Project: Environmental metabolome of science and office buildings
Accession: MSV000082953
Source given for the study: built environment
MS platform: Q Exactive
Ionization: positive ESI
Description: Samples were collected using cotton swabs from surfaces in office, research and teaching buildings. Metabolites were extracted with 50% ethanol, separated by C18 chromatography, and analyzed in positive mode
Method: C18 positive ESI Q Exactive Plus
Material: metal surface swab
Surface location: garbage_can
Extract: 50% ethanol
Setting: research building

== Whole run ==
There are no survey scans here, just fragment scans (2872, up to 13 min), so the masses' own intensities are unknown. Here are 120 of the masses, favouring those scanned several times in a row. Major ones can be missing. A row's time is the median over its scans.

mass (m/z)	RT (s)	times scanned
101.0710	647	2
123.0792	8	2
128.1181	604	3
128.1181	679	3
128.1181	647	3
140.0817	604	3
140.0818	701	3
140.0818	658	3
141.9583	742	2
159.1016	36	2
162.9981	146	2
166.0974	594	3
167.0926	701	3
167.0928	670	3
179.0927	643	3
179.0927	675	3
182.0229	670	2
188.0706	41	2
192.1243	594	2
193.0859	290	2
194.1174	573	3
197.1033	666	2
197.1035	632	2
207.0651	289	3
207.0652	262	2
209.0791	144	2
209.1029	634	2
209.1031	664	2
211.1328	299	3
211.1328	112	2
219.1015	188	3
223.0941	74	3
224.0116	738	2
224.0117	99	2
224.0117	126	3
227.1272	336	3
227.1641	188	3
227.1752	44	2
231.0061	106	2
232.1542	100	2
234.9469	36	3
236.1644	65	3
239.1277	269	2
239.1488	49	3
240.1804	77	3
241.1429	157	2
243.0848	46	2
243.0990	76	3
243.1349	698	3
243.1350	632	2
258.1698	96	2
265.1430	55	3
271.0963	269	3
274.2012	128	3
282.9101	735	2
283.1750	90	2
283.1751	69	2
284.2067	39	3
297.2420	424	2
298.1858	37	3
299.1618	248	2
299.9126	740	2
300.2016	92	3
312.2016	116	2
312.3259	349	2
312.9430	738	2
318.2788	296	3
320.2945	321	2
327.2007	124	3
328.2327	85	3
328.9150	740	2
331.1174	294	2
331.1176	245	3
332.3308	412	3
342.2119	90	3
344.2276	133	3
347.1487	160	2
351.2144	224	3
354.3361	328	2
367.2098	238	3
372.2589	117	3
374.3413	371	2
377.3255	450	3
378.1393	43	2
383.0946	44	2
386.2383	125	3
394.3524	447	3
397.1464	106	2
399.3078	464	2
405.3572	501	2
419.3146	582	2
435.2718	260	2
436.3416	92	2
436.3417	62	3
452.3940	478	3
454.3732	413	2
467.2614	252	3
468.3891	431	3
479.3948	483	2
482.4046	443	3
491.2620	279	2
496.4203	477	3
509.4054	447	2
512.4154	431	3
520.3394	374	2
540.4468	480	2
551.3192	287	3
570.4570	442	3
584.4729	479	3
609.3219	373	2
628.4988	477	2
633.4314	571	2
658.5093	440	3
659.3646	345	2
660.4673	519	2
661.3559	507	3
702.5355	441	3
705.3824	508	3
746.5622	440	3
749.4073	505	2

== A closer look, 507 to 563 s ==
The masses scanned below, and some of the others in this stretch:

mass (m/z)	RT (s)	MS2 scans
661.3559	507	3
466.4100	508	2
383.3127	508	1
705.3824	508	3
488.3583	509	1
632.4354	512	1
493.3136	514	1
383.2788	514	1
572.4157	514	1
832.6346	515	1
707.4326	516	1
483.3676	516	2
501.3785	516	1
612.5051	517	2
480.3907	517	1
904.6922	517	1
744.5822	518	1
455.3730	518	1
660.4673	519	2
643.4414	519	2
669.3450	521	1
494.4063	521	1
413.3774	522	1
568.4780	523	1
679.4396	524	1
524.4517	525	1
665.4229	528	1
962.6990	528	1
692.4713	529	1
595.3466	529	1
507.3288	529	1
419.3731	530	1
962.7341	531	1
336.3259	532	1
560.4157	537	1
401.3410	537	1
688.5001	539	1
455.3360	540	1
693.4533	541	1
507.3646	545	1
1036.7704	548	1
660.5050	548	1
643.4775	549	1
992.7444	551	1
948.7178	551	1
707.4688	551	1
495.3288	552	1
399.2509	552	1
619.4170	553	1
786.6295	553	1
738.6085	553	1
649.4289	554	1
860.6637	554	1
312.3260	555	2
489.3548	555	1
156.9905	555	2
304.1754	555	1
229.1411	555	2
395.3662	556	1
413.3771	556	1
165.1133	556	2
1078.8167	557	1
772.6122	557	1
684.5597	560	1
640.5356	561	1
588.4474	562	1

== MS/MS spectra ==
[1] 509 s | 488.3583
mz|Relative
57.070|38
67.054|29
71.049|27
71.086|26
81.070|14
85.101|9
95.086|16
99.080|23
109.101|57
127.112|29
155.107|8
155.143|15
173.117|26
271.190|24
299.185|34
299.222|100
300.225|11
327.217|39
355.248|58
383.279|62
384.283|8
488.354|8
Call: Ion formula probably C26H50NO7+. Estimated probability 0.58.
Annotated peaks:
- 488.354 C26H50NO7+ precursor
- 383.279 C22H39O5+ (loss of C4H11NO2)
- 355.248 C20H35O5+ (loss of C6H15NO2)
- 327.217 C18H31O5+ (loss of C8H19NO2)
- 299.222 C17H31O4+ (loss of C9H19NO3)
- 299.185 C16H27O5+ (loss of C10H23NO2)
- 271.190 C15H27O4+
- 173.117 C9H17O3+
- 155.143 C10H19O+
- 155.107 C9H15O2+
- 127.112 C8H15O+
- 109.101 C8H13+
- 99.080 C6H11O+
- 95.086 C7H11+
- 85.101 C6H13+
- 81.070 C6H9+
- 71.086 C5H11+
- 71.049 C4H7O+
- 67.054 C5H7+
- 57.070 C4H9+

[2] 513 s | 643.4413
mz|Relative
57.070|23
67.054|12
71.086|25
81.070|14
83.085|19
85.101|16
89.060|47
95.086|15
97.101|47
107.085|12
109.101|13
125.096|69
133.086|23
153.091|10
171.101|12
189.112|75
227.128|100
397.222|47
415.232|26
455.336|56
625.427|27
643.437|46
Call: Ion formula probably C35H63O10+. Estimated probability 0.58.
Annotated peaks:
- 643.437 C35H63O10+ precursor
- 455.336 C26H47O6+ (loss of C9H16O4)
- 415.232 C21H35O8+
- 397.222 C21H33O7+
- 227.128 C12H19O4+
- 189.112 C9H17O4+
- 171.101 C9H15O3+
- 153.091 C9H13O2+
- 125.096 C8H13O+
- 109.101 C8H13+
- 107.085 C8H11+
- 97.101 C7H13+
- 95.086 C7H11+
- 85.101 C6H13+
- 83.085 C6H11+
- 81.070 C6H9+
- 71.086 C5H11+
- 67.054 C5H7+
- 57.070 C4H9+

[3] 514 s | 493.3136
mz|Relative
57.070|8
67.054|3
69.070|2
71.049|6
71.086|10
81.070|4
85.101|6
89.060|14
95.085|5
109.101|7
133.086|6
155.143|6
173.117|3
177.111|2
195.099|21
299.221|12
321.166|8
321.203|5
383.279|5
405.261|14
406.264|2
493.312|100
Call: By mass alone: 173.117 C9H17O3+, 155.143 C10H19O+, 133.086 C6H13O3+, 109.101 C8H13+, 95.085 C7H11+, 89.060 C4H9O2+, 85.101 C6H13+, 81.070 C6H9+, 71.086 C5H11+, 71.049 C4H7O+, 69.070 C5H9+, 67.054 C5H7+, 57.070 C4H9+. Often a marker: 133.086 (polyethylene glycol unit), 89.060 (polyethylene glycol unit); isomers are possible. Tentative formulas, best first: C26H46NaO7+ 0.20. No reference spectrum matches.

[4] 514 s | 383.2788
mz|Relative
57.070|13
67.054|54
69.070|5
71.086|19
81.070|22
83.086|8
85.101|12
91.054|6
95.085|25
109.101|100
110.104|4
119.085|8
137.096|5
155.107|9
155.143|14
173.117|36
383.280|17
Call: Ion formula probably C22H39O5+. This spectrum alone may not be enough to confirm it. Estimated probability 0.59.
Annotated peaks:
- 383.280 C22H39O5+ precursor
- 173.117 C9H17O3+
- 155.143 C10H19O+
- 155.107 C9H15O2+
- 137.096 C9H13O+
- 119.085 C9H11+
- 109.101 C8H13+
- 95.085 C7H11+
- 91.054 C7H7+
- 85.101 C6H13+
- 83.086 C6H11+
- 81.070 C6H9+
- 71.086 C5H11+
- 69.070 C5H9+
- 67.054 C5H7+
- 57.070 C4H9+

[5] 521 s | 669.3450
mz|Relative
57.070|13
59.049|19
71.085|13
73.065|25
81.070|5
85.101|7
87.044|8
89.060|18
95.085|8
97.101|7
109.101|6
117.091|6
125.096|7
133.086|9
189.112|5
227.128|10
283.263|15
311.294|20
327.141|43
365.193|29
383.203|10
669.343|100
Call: By mass alone: 133.086 C6H13O3+, 125.096 C8H13O+, 117.091 C6H13O2+, 109.101 C8H13+, 97.101 C7H13+, 95.085 C7H11+, 89.060 C4H9O2+, 87.044 C4H7O2+, 85.101 C6H13+, 81.070 C6H9+, 73.065 C4H9O+, 71.085 C5H11+, 59.049 C3H7O+, 57.070 C4H9+. Often a marker: 133.086 (polyethylene glycol unit), 89.060 (polyethylene glycol unit); isomers are possible. Tentative formulas, best first: C32H54NaO13+ 0.28. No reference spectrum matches.

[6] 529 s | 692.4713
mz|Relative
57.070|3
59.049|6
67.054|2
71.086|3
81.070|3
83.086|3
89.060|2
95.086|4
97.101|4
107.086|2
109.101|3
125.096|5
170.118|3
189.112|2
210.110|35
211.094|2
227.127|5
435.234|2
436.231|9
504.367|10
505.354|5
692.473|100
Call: Likely formula C37H67NO9 ([M+Na]+, ion C37H67NNaO9+). Estimated probability 0.96.
Candidates for C37H67NO9 [M+Na]+, with the chance of each:
- CCCCCCCCCCCCCCCC(=O)OCC(COC(=O)CCCCCCCC(N)=O)OC(=O)CCCCCCCC(=O)O (in silico), p=0.13
- none of these, p=0.87
Annotated peaks:
- 692.473 C37H67NNaO9+ precursor
- 436.231 C21H35NNaO7+
- 435.234 C22H36NaO7+
- 227.127 C12H19O4+
- 211.094 C9H16NaO4+
- 210.110 C9H17NNaO3+
- 189.112 C9H17O4+
- 170.118 C9H16NO2+
- 125.096 C8H13O+
- 109.101 C8H13+
- 107.086 C8H11+
- 97.101 C7H13+
- 95.086 C7H11+
- 83.086 C6H11+
- 81.070 C6H9+
- 71.086 C5H11+
- 67.054 C5H7+
- 59.049 C3H7O+
- 57.070 C4H9+

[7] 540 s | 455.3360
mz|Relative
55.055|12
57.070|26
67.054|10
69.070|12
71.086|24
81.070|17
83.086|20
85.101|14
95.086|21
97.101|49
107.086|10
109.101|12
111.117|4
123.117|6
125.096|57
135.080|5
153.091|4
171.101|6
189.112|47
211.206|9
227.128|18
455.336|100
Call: Level 4: C26H47O6+.
Annotated peaks:
- 455.336 C26H47O6+ precursor
- 227.128 C12H19O4+
- 211.206 C14H27O+
- 189.112 C9H17O4+
- 171.101 C9H15O3+
- 153.091 C9H13O2+
- 135.080 C9H11O+
- 125.096 C8H13O+
- 123.117 C9H15+
- 111.117 C8H15+
- 109.101 C8H13+
- 107.086 C8H11+
- 97.101 C7H13+
- 95.086 C7H11+
- 85.101 C6H13+
- 83.086 C6H11+
- 81.070 C6H9+
- 71.086 C5H11+
- 69.070 C5H9+
- 67.054 C5H7+
- 57.070 C4H9+
- 55.055 C4H7+

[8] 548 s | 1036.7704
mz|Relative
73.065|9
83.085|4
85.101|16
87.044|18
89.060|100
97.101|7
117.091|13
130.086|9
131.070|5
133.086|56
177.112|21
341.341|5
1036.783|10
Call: Likely formula C52H106O18 ([M+NH4]+, ion C52H110NO18+). Estimated probability 0.84.
Candidates for C52H106O18 [M+NH4]+, with the chance of each:
- CCCCCCCCCCCCCCCCCCOCCOCCOCCOCCOCCOCCOCCOCCOCCOCCOCCOCCOCCOCCOCCOCCOCCO, p=0.48
- none of these, p=0.52
Annotated peaks:
- 1036.783 C52H110NO18+ precursor
- 341.341 C22H45O2+
- 177.112 C8H17O4+
- 133.086 C6H13O3+
- 131.070 C6H11O3+
- 117.091 C6H13O2+
- 97.101 C7H13+
- 89.060 C4H9O2+
- 87.044 C4H7O2+
- 85.101 C6H13+
- 83.085 C6H11+
- 73.065 C4H9O+

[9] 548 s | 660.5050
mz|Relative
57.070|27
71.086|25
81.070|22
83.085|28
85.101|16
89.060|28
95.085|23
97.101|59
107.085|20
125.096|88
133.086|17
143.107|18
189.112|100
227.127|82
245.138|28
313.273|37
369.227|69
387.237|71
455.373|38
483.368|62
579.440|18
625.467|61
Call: Ion formula probably C36H70NO9+.
Annotated peaks:
- 625.467 C36H65O8+ (loss of H2O + NH3)
- 483.368 C28H51O6+ (loss of C8H19NO3)
- 455.373 C27H51O5+
- 387.237 C20H35O7+
- 313.273 C19H37O3+
- 245.138 C12H21O5+
- 227.127 C12H19O4+
- 189.112 C9H17O4+
- 143.107 C8H15O2+
- 125.096 C8H13O+
- 107.085 C8H11+
- 97.101 C7H13+
- 95.085 C7H11+
- 85.101 C6H13+
- 83.085 C6H11+
- 81.070 C6H9+
- 71.086 C5H11+
- 57.070 C4H9+

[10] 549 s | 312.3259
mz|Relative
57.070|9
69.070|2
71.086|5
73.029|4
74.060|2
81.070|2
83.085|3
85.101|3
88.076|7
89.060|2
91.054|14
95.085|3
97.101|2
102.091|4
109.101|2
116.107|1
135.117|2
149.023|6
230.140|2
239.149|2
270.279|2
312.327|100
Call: The ion is C20H42NO+. Estimated probability 0.99.
Annotated peaks:
- 312.327 C20H42NO+ precursor
- 270.279 C17H36NO+ (loss of C3H6)
- 135.117 C10H15+
- 116.107 C6H14NO+ (loss of C14H28)
- 109.101 C8H13+
- 102.091 C5H12NO+
- 97.101 C7H13+
- 95.085 C7H11+
- 88.076 C4H10NO+
- 85.101 C6H13+
- 83.085 C6H11+
- 81.070 C6H9+
- 74.060 C3H8NO+
- 71.086 C5H11+
- 69.070 C5H9+
- 57.070 C4H9+

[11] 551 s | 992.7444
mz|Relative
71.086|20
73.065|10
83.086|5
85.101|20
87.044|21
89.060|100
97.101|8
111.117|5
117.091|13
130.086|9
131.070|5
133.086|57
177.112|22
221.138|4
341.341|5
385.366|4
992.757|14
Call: [M+NH4]+ of C50H102O17; a weak lead is CCCCCCCCCCCCCCCCCCOCCOCCOCCOCCOCCOCCOCCOCCOCCOCCOCCOCCOCCOCCOCCOCCO or something close to it. Estimated probability 0.52.
Annotated peaks:
- 992.757 C50H106NO17+ precursor
- 341.341 C22H45O2+
- 221.138 C10H21O5+
- 177.112 C8H17O4+
- 133.086 C6H13O3+
- 131.070 C6H11O3+
- 117.091 C6H13O2+
- 111.117 C8H15+
- 97.101 C7H13+
- 89.060 C4H9O2+
- 87.044 C4H7O2+
- 85.101 C6H13+
- 83.086 C6H11+
- 73.065 C4H9O+
- 71.086 C5H11+

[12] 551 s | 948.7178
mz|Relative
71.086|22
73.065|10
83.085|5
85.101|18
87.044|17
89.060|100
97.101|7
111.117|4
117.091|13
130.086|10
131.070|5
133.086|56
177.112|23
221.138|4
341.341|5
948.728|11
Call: Likely formula C48H98O16 ([M+NH4]+, ion C48H102NO16+). Estimated probability 0.88.
Candidates for C48H98O16 [M+NH4]+, with the chance of each:
- CCCCCCCCCCCCCCCCCCOCCOCCOCCOCCOCCOCCOCCOCCOCCOCCOCCOCCOCCOCCOCCO, p=0.48
- none of these, p=0.52
Annotated peaks:
- 948.728 C48H102NO16+ precursor
- 341.341 C22H45O2+
- 221.138 C10H21O5+
- 177.112 C8H17O4+
- 133.086 C6H13O3+
- 131.070 C6H11O3+
- 117.091 C6H13O2+
- 111.117 C8H15+
- 97.101 C7H13+
- 89.060 C4H9O2+
- 87.044 C4H7O2+
- 85.101 C6H13+
- 83.085 C6H11+
- 73.065 C4H9O+
- 71.086 C5H11+

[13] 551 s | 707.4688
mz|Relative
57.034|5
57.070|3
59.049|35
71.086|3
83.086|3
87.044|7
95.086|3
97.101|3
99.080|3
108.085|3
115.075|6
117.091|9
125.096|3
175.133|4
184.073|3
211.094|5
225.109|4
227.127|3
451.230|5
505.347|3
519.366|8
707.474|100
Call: Ion formula probably C38H68NaO10+.
Annotated peaks:
- 707.474 C38H68NaO10+ precursor
- 451.230 C22H36NaO8+
- 227.127 C12H19O4+
- 225.109 C10H18NaO4+
- 211.094 C9H16NaO4+
- 175.133 C9H19O3+
- 125.096 C8H13O+
- 117.091 C6H13O2+
- 115.075 C6H11O2+
- 99.080 C6H11O+
- 97.101 C7H13+
- 95.086 C7H11+
- 87.044 C4H7O2+
- 83.086 C6H11+
- 71.086 C5H11+
- 59.049 C3H7O+
- 57.070 C4H9+
- 57.034 C3H5O+

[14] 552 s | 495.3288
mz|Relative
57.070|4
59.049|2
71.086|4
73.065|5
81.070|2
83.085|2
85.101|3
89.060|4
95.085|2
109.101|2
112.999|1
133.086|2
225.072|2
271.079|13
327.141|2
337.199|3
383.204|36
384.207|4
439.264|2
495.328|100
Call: Likely formula C26H48O7 ([M+Na]+, ion C26H48NaO7+). Estimated probability 0.93.
Annotated peaks:
- 495.328 C26H48NaO7+ precursor
- 383.204 C18H32NaO7+ (loss of C8H16)
- 337.199 C17H30NaO5+ (loss of C9H18O2)
- 327.141 C14H24NaO7+ (loss of C12H24)
- 271.079 C10H16NaO7+
- 225.072 C9H14NaO5+
- 109.101 C8H13+
- 95.085 C7H11+
- 85.101 C6H13+
- 83.085 C6H11+
- 81.070 C6H9+
- 73.065 C4H9O+
- 71.086 C5H11+
- 59.049 C3H7O+
- 57.070 C4H9+

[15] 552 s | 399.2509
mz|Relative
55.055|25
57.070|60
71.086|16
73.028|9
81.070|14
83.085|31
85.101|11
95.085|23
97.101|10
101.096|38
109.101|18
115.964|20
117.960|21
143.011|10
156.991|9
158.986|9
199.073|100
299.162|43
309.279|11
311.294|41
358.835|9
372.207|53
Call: Likely Tri(butoxyethyl)phosphate, CCCCOCCOP(=O)(OCCOCCCC)OCCOCCCC (C18H39O7P, [M+H]+). Estimated probability 0.89.
Candidates for C18H39O7P [M+H]+, with the chance of each:
- Tri(butoxyethyl)phosphate, CCCCOCCOP(=O)(OCCOCCCC)OCCOCCCC, p=0.89
- none of these, p=0.11
Annotated peaks:
- 299.162 C12H28O6P+ (loss of C6H12O)
- 199.073 C6H16O5P+
- 143.011 C2H8O5P+
- 109.101 C8H13+
- 101.096 C6H13O+
- 97.101 C7H13+
- 95.085 C7H11+
- 85.101 C6H13+
- 83.085 C6H11+
- 81.070 C6H9+
- 73.028 C3H5O2+
- 71.086 C5H11+
- 57.070 C4H9+
- 55.055 C4H7+

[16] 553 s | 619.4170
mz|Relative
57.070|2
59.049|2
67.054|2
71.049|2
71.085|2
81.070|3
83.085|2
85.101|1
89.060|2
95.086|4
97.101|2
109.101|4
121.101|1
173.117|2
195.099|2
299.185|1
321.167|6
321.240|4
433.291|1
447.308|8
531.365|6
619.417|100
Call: Ion formula probably C34H60NaO8+. Estimated probability 0.57.
Annotated peaks:
- 619.417 C34H60NaO8+ precursor
- 531.365 C30H52NaO6+ (loss of C4H8O2)
- 447.308 C25H44NaO5+ (loss of C9H16O3)
- 433.291 C24H42NaO5+ (loss of C10H18O3)
- 321.240 C18H34NaO3+
- 321.167 C16H26NaO5+
- 299.185 C16H27O5+
- 195.099 C9H16NaO3+
- 173.117 C9H17O3+
- 121.101 C9H13+
- 109.101 C8H13+
- 97.101 C7H13+
- 95.086 C7H11+
- 85.101 C6H13+
- 83.085 C6H11+
- 81.070 C6H9+
- 71.085 C5H11+
- 71.049 C4H7O+
- 67.054 C5H7+
- 59.049 C3H7O+
- 57.070 C4H9+

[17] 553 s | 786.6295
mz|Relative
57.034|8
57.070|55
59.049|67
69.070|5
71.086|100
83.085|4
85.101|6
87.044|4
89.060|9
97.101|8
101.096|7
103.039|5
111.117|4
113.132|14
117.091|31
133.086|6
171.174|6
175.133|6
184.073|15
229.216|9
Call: Likely formula C41H84O12 ([M+NH4]+, ion C41H88NO12+). Estimated probability 0.78.
Candidates for C41H84O12 [M+NH4]+, with the chance of each:
- CCCCCCCCOCC(C)OCC(C)OCC(C)OCC(C)OCC(C)OCC(C)OCC(C)OCC(C)OCC(C)OCC(C)OCC(C)O (in silico), p=0.15
- none of these, p=0.85
Annotated peaks:
- 229.216 C14H29O2+
- 175.133 C9H19O3+
- 171.174 C11H23O+
- 117.091 C6H13O2+
- 113.132 C8H17+
- 111.117 C8H15+
- 103.039 C4H7O3+
- 101.096 C6H13O+
- 97.101 C7H13+
- 87.044 C4H7O2+
- 85.101 C6H13+
- 83.085 C6H11+
- 71.086 C5H11+
- 69.070 C5H9+
- 59.049 C3H7O+
- 57.070 C4H9+
- 57.034 C3H5O+

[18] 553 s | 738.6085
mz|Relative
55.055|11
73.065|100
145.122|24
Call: Tentative formulas, best first: C40H84NO10+ 0.71. If C40H84NO10+: assigned product ions: 145.122 C8H17O2+, 73.065 C4H9O+, 55.055 C4H7+. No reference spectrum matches.

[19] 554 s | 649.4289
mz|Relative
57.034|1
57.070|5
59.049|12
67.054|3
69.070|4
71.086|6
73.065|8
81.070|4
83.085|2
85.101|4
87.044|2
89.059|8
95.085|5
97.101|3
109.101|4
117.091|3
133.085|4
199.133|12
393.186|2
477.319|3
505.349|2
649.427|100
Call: Ion formula probably C35H62NaO9+.
Annotated peaks:
- 649.427 C35H62NaO9+ precursor
- 505.349 C28H50NaO6+ (loss of C7H12O3)
- 199.133 C11H19O3+
- 117.091 C6H13O2+
- 109.101 C8H13+
- 97.101 C7H13+
- 95.085 C7H11+
- 87.044 C4H7O2+
- 85.101 C6H13+
- 83.085 C6H11+
- 81.070 C6H9+
- 73.065 C4H9O+
- 71.086 C5H11+
- 69.070 C5H9+
- 67.054 C5H7+
- 59.049 C3H7O+
- 57.070 C4H9+
- 57.034 C3H5O+

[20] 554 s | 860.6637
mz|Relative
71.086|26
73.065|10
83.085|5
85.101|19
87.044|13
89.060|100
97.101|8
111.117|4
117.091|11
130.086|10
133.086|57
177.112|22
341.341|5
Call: [M+NH4]+ of C44H90O14; a weak lead is CCCCCCCCCCCCCCCCCCOCCOCCOCCOCCOCCOCCOCCOCCOCCOCCOCCOCCOCCO or something close to it. Estimated probability 0.58.
Annotated peaks:
- 341.341 C22H45O2+
- 177.112 C8H17O4+
- 133.086 C6H13O3+
- 117.091 C6H13O2+
- 111.117 C8H15+
- 97.101 C7H13+
- 89.060 C4H9O2+
- 87.044 C4H7O2+
- 85.101 C6H13+
- 83.085 C6H11+
- 73.065 C4H9O+
- 71.086 C5H11+

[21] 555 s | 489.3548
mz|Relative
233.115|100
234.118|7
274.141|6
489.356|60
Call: Likely formula C28H50O5 ([M+Na]+, ion C28H50NaO5+). Estimated probability 0.87.
Annotated peaks:
- 489.356 C28H50NaO5+ precursor
- 233.115 C12H18NaO3+

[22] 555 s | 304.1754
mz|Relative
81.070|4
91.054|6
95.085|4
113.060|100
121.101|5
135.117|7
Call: Tentatively C=C(C)C(=O)OCCOCCOCCOC(=O)C(=C)C (C14H22O6, [M+NH4]+). Estimated probability 0.68.
Candidates for C14H22O6 [M+NH4]+, with the chance of each:
- C=C(C)C(=O)OCCOCCOCCOC(=O)C(=C)C, p=0.68
- none of these, p=0.32
Annotated peaks:
- 135.117 C10H15+ (loss of C4H11NO6)
- 121.101 C9H13+ (loss of C5H13NO6)
- 113.060 C6H9O2+ (loss of C8H17NO4)
- 95.085 C7H11+
- 91.054 C7H7+
- 81.070 C6H9+

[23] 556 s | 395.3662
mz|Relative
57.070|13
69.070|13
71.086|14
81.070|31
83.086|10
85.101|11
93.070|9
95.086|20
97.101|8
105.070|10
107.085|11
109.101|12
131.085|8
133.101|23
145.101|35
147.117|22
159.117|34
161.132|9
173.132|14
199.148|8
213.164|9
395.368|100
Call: Likely formula C29H50O2 ([M+H-2H2O]+, ion C29H47+). Estimated probability 0.86. Likely class: Steroids and steroid derivatives.
Annotated peaks:
- 395.368 C29H47+ precursor
- 213.164 C16H21+ (loss of C13H26)
- 199.148 C15H19+ (loss of C14H28)
- 173.132 C13H17+
- 161.132 C12H17+
- 159.117 C12H15+
- 147.117 C11H15+
- 145.101 C11H13+
- 133.101 C10H13+
- 131.085 C10H11+
- 109.101 C8H13+
- 107.085 C8H11+
- 105.070 C8H9+
- 97.101 C7H13+
- 95.086 C7H11+
- 93.070 C7H9+
- 85.101 C6H13+
- 83.086 C6H11+
- 81.070 C6H9+
- 71.086 C5H11+
- 69.070 C5H9+
- 57.070 C4H9+

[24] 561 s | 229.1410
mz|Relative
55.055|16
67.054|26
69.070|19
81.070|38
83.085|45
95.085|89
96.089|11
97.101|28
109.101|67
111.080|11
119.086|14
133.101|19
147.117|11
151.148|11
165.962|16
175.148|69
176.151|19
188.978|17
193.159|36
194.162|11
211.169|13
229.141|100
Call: No formula scored well. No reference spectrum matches.

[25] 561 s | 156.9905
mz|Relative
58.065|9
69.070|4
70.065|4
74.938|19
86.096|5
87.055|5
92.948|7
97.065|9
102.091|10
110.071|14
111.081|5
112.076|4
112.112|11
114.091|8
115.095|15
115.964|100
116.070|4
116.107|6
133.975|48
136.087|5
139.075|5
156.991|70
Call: Likely inorganic or metal-containing ion. A better scan would help confirm this. Estimated probability 0.78.

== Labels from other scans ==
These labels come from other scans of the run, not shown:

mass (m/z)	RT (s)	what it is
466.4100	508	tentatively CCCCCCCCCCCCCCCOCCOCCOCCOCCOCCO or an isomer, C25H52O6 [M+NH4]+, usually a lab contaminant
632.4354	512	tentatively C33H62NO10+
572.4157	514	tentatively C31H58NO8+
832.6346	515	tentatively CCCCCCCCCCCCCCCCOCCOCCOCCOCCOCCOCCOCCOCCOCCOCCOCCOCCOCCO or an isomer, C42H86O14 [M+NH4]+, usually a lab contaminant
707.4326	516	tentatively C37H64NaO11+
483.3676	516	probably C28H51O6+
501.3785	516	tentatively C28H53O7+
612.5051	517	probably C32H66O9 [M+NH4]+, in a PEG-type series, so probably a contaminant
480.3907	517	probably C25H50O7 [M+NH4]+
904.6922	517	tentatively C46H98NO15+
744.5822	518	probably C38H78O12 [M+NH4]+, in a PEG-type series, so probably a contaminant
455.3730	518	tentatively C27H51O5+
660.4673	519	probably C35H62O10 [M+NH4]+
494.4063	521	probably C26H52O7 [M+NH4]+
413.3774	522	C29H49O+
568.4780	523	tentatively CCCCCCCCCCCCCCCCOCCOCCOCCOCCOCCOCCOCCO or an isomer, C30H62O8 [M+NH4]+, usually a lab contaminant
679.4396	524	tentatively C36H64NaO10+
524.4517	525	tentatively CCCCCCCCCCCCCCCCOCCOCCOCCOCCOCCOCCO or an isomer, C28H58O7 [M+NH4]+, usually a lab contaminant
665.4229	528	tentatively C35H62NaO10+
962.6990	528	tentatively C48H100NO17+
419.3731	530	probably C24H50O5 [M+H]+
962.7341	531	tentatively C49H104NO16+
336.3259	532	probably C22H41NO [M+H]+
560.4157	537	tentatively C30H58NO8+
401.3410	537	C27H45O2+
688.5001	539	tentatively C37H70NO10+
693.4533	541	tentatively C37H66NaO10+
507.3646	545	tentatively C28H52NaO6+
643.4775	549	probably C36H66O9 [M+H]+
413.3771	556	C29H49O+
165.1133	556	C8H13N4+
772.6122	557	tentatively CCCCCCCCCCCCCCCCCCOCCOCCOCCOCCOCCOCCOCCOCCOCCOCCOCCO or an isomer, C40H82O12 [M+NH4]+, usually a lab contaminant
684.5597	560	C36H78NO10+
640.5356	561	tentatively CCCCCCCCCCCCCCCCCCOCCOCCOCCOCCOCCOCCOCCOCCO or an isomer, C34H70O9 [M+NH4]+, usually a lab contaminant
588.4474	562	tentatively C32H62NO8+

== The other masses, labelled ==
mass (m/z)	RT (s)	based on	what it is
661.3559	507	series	probably a PEG-type polymer or detergent, in a series with steps of C2H4O
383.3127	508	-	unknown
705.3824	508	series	probably a PEG-type polymer or detergent, in a series with steps of C2H4O
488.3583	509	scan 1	tentatively C26H50NO7+
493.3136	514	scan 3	unknown
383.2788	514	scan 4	tentatively C22H39O5+
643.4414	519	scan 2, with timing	probably [M+H]+ of the molecule that gives 660.4673 (C35H62O10)
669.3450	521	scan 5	unknown
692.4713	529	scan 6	probably C37H67NO9 [M+Na]+
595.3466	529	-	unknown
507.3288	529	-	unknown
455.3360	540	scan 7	C26H47O6+
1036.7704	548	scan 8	probably C52H106O18 [M+NH4]+
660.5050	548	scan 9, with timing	probably [M+NH4]+ of the molecule that gives 643.4775 (C36H66O9)
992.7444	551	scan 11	tentatively CCCCCCCCCCCCCCCCCCOCCOCCOCCOCCOCCOCCOCCOCCOCCOCCOCCOCCOCCOCCOCCOCCO or an isomer, C50H102O17 [M+NH4]+, usually a lab contaminant
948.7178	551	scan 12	probably C48H98O16 [M+NH4]+
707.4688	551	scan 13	tentatively C38H68NaO10+
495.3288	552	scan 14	probably C26H48O7 [M+Na]+
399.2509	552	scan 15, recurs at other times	likely Tri(butoxyethyl)phosphate, C18H39O7P [M+H]+, usually a lab contaminant (perhaps background, or a peak's tail)
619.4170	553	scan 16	tentatively C34H60NaO8+
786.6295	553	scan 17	probably C41H84O12 [M+NH4]+
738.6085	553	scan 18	unknown
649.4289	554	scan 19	tentatively C35H62NaO9+
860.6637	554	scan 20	tentatively CCCCCCCCCCCCCCCCCCOCCOCCOCCOCCOCCOCCOCCOCCOCCOCCOCCOCCOCCO or an isomer, C44H90O14 [M+NH4]+, usually a lab contaminant
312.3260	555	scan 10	C20H42NO+
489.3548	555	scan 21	probably C28H50O5 [M+Na]+
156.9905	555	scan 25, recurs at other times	probably an inorganic or metal-containing ion (perhaps background, or a peak's tail)
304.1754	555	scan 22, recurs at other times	tentatively C=C(C)C(=O)OCCOCCOCCOC(=O)C(=C)C, C14H22O6 [M+NH4]+, usually a lab contaminant (perhaps background, or a peak's tail)
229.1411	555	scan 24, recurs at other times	unknown (perhaps background, or a peak's tail)
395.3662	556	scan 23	probably C29H50O2 [M+H-2H2O]+
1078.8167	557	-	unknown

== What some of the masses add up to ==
- At 519 s, 2 masses probably come from one molecule, C35H62O10: 660.4673 [M+NH4]+ and 643.4414 [M+H]+.
- At 549 s, 2 masses probably come from one molecule, C36H66O9: 643.4775 [M+H]+ and 660.5050 [M+NH4]+.